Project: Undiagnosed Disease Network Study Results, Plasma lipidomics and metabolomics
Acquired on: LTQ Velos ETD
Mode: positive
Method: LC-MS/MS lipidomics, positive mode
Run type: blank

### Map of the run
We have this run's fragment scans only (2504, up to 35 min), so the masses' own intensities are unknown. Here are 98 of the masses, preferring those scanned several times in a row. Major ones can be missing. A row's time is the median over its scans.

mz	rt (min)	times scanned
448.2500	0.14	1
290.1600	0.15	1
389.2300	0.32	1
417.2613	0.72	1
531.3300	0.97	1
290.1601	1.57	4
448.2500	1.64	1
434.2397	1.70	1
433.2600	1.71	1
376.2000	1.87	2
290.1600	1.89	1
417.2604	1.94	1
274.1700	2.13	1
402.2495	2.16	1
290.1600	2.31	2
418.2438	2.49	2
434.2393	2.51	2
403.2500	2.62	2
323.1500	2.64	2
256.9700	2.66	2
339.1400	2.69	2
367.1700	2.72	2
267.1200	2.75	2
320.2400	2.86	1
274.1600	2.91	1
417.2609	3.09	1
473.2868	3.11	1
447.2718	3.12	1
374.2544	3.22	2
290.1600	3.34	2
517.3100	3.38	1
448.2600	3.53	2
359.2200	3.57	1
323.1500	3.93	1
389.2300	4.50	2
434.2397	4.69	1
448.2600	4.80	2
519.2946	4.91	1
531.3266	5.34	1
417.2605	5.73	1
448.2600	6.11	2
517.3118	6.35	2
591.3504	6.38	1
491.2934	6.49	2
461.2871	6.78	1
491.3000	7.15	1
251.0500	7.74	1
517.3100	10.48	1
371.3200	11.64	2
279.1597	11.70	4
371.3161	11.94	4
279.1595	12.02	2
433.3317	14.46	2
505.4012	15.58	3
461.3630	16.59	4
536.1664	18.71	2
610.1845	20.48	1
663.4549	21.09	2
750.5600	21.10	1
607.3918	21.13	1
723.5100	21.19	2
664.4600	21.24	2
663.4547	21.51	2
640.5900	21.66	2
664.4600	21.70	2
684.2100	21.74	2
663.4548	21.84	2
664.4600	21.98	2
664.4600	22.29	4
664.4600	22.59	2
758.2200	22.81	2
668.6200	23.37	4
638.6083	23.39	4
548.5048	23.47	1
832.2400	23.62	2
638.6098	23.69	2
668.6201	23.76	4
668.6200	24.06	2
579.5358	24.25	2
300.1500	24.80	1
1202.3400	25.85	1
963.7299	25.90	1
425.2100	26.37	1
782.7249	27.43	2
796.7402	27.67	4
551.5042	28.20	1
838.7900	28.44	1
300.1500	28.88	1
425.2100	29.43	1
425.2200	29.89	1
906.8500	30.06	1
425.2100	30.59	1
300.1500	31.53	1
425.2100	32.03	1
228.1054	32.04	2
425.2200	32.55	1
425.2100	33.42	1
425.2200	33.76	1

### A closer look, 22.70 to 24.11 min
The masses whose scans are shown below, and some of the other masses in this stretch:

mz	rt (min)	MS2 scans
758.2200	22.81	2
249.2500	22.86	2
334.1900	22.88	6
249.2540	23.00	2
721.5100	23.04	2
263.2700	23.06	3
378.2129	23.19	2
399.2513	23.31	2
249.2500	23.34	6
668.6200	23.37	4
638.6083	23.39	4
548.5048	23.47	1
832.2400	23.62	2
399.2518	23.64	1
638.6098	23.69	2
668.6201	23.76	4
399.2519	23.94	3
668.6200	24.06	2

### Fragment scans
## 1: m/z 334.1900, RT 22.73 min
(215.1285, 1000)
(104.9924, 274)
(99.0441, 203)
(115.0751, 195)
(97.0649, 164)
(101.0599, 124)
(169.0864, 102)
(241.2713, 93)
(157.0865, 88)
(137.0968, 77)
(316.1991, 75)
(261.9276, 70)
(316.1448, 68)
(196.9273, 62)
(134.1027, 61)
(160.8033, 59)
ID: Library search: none. No confident formula. Low-mass fragments fit 169.0864 C9H13O3+, 157.0865 C8H13O3+, 137.0968 C9H13O+, 101.0599 C5H9O2+, 99.0441 C5H7O2+, 97.0649 C6H9O+.

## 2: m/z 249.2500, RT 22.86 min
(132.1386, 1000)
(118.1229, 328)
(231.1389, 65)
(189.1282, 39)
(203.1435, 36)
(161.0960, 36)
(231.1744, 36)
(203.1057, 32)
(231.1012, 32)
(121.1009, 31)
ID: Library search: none. No confident formula.

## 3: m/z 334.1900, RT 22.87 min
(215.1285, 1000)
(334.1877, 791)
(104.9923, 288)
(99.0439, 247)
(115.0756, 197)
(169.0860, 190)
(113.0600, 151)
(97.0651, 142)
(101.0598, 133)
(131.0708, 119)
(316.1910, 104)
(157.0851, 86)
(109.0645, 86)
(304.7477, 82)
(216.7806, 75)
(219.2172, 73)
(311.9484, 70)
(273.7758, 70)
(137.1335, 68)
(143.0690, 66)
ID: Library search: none. No confident formula. Low-mass fragments fit 131.0708 C6H11O3+, 115.0756 C6H11O2+, 113.0600 C6H9O2+, 101.0598 C5H9O2+, 99.0439 C5H7O2+, 97.0651 C6H9O+.

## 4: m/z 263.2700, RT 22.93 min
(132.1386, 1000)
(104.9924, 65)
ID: Best ion formula, uncertain: C14H35N2O2+.
Fragment ions: 132.1386 C7H18NO+ loss of C7H17NO

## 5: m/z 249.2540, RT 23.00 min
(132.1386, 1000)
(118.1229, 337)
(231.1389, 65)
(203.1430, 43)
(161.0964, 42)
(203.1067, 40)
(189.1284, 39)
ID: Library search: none. No confident formula. Low-mass fragments fit 132.1386 C7H18NO+, 118.1229 C6H16NO+.

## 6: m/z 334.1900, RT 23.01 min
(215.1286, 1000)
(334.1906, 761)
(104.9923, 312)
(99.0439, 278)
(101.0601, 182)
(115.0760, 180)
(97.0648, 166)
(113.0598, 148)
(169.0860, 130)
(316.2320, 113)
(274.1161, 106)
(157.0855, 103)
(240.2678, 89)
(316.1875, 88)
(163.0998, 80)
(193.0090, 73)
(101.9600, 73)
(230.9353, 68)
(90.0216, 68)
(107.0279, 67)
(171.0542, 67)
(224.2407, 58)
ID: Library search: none. No confident formula. Low-mass fragments fit 115.0760 C6H11O2+, 113.0598 C6H9O2+, 101.0601 C5H9O2+, 99.0439 C5H7O2+, 97.0648 C6H9O+.

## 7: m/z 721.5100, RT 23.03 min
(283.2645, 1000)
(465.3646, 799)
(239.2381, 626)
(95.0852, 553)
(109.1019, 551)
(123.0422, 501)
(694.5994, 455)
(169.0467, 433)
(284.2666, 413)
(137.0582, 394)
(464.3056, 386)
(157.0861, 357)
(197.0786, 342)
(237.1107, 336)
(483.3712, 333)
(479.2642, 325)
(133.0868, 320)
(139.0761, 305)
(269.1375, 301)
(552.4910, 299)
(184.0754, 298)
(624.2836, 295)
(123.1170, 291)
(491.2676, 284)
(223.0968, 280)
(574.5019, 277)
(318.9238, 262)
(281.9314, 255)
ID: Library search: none. No confident formula. Low-mass fragments fit 157.0861 C8H13O3+, 139.0761 C8H11O2+, 133.0868 C6H13O3+, 123.1170 C9H15+, 109.1019 C8H13+, 95.0852 C7H11+. Commonly read as 133.0868 (polyethylene glycol unit), though other structures fit.

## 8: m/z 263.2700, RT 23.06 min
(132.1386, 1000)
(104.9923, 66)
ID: Best ion formula, uncertain: C14H35N2O2+.
Fragment ions: 132.1386 C7H18NO+ loss of C7H17NO

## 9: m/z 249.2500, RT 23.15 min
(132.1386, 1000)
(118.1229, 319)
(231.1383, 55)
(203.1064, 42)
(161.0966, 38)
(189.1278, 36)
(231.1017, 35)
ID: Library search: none. No confident formula.

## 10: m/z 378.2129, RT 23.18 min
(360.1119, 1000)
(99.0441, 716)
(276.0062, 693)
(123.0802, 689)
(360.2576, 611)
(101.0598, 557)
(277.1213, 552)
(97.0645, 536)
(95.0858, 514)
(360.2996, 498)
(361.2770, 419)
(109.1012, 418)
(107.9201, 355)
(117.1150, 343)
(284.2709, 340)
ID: Best ion formula, uncertain: C17H32NO8+. This spectrum alone may not be enough to confirm it.

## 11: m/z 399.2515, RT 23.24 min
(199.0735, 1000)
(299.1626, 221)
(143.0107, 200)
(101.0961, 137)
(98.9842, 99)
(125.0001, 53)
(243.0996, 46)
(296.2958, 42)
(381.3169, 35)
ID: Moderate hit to Tri(butoxyethyl)phosphate, CCCCOCCOP(=O)(OCCOCCCC)OCCOCCCC; C18H39O7P as [M+H]+. The formula is firmer than the structure. (Organic acids and derivatives > Organic phosphoric acids and derivatives).
Fragment ions: 299.1626 C12H28O6P+ loss of C6H12O; 243.0996 C8H20O6P+ loss of C10H20O; 199.0735 C6H16O5P+; 143.0107 C2H8O5P+; 125.0001 C2H6O4P+; 101.0961 C6H13O+; 98.9842 H4O4P+

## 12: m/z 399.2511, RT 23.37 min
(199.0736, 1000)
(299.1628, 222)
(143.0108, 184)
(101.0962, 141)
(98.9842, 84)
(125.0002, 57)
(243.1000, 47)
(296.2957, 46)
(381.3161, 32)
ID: Formula C18H39O7P, ion [M+H]+. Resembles Tri(butoxyethyl)phosphate (CCCCOCCOP(=O)(OCCOCCCC)OCCOCCCC) but not peak for peak; possibly an isomer. (Organic acids and derivatives / Organic phosphoric acids and derivatives).
Fragment ions: 299.1628 C12H28O6P+ loss of C6H12O; 243.1000 C8H20O6P+ loss of C10H20O; 199.0736 C6H16O5P+; 143.0108 C2H8O5P+; 125.0002 C2H6O4P+; 101.0962 C6H13O+; 98.9842 H4O4P+

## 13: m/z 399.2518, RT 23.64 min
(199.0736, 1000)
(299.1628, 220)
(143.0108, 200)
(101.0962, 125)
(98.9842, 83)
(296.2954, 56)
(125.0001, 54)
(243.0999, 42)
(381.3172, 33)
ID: Tentative: Tri(butoxyethyl)phosphate (C18H39O7P, [M+H]+), CCCCOCCOP(=O)(OCCOCCCC)OCCOCCCC, or a close isomer. Belongs to Organic acids and derivatives / Organic phosphoric acids and derivatives.
Fragment ions: 299.1628 C12H28O6P+ loss of C6H12O; 243.0999 C8H20O6P+ loss of C10H20O; 199.0736 C6H16O5P+; 143.0108 C2H8O5P+; 125.0001 C2H6O4P+; 101.0962 C6H13O+; 98.9842 H4O4P+

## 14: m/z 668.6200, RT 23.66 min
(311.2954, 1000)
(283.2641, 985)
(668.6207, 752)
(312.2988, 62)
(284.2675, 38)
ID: Best ion formula, uncertain: C41H82NO5+.
Fragment ions: 668.6207 C41H82NO5+ (precursor); 311.2954 C20H39O2+; 283.2641 C18H35O2+

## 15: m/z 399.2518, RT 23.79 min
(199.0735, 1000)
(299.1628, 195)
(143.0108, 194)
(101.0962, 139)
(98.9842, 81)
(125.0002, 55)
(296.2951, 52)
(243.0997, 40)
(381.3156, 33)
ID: Formula C18H39O7P, ion [M+H]+. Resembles Tri(butoxyethyl)phosphate (CCCCOCCOP(=O)(OCCOCCCC)OCCOCCCC) but not peak for peak; possibly an isomer. Belongs to Organic phosphoric acids and derivatives.
Fragment ions: 299.1628 C12H28O6P+ loss of C6H12O; 243.0997 C8H20O6P+ loss of C10H20O; 199.0735 C6H16O5P+; 143.0108 C2H8O5P+; 125.0002 C2H6O4P+; 101.0962 C6H13O+; 98.9842 H4O4P+

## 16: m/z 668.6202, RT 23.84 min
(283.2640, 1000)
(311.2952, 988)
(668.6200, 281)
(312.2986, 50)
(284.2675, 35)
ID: Best ion formula, uncertain: C41H82NO5+.
Fragment ions: 668.6200 C41H82NO5+ (precursor); 311.2952 C20H39O2+; 283.2640 C18H35O2+

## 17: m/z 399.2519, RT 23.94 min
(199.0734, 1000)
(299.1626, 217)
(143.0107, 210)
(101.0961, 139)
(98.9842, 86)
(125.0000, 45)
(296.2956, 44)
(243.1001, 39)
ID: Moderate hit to Tri(butoxyethyl)phosphate, CCCCOCCOP(=O)(OCCOCCCC)OCCOCCCC; C18H39O7P as [M+H]+. The formula is firmer than the structure. Belongs to Organic acids and derivatives > Organic phosphoric acids and derivatives.
Fragment ions: 299.1626 C12H28O6P+ loss of C6H12O; 243.1001 C8H20O6P+ loss of C10H20O; 199.0734 C6H16O5P+; 143.0107 C2H8O5P+; 125.0000 C2H6O4P+; 101.0961 C6H13O+; 98.9842 H4O4P+

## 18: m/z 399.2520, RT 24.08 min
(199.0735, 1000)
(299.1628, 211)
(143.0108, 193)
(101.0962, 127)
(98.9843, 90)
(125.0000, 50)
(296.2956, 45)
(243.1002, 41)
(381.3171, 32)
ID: Formula C18H39O7P, ion [M+H]+. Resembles Tri(butoxyethyl)phosphate (CCCCOCCOP(=O)(OCCOCCCC)OCCOCCCC) but not peak for peak; possibly an isomer. (Organic acids and derivatives / Organic phosphoric acids and derivatives).
Fragment ions: 299.1628 C12H28O6P+ loss of C6H12O; 243.1002 C8H20O6P+ loss of C10H20O; 199.0735 C6H16O5P+; 143.0108 C2H8O5P+; 125.0000 C2H6O4P+; 101.0962 C6H13O+; 98.9843 H4O4P+

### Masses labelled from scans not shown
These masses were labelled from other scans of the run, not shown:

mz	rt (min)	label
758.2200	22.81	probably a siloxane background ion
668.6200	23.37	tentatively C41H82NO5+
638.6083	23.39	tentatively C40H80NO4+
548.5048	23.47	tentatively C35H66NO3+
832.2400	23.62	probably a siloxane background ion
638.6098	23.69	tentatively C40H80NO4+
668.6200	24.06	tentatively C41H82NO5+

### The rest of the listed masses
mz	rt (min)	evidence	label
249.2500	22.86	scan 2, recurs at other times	not assigned (perhaps background, or a peak's tail)
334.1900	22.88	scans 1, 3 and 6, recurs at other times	not assigned (perhaps background, or a peak's tail)
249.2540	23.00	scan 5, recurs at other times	not assigned (perhaps background, or a peak's tail)
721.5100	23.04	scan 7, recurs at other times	not assigned (perhaps background, or a peak's tail)
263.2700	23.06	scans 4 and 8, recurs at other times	tentatively C14H35N2O2+ (perhaps background, or a peak's tail)
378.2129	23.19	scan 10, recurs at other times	tentatively C17H32NO8+ (perhaps background, or a peak's tail)
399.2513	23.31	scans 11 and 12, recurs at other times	tentatively Tri(butoxyethyl)phosphate or an isomer, C18H39O7P [M+H]+, usually a lab contaminant (perhaps background, or a peak's tail)
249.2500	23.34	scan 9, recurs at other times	not assigned (perhaps background, or a peak's tail)
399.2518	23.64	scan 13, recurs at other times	tentatively Tri(butoxyethyl)phosphate or an isomer, C18H39O7P [M+H]+, usually a lab contaminant (perhaps background, or a peak's tail)
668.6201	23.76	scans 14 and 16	tentatively C41H82NO5+
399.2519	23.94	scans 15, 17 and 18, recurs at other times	tentatively Tri(butoxyethyl)phosphate or an isomer, C18H39O7P [M+H]+, usually a lab contaminant (perhaps background, or a peak's tail)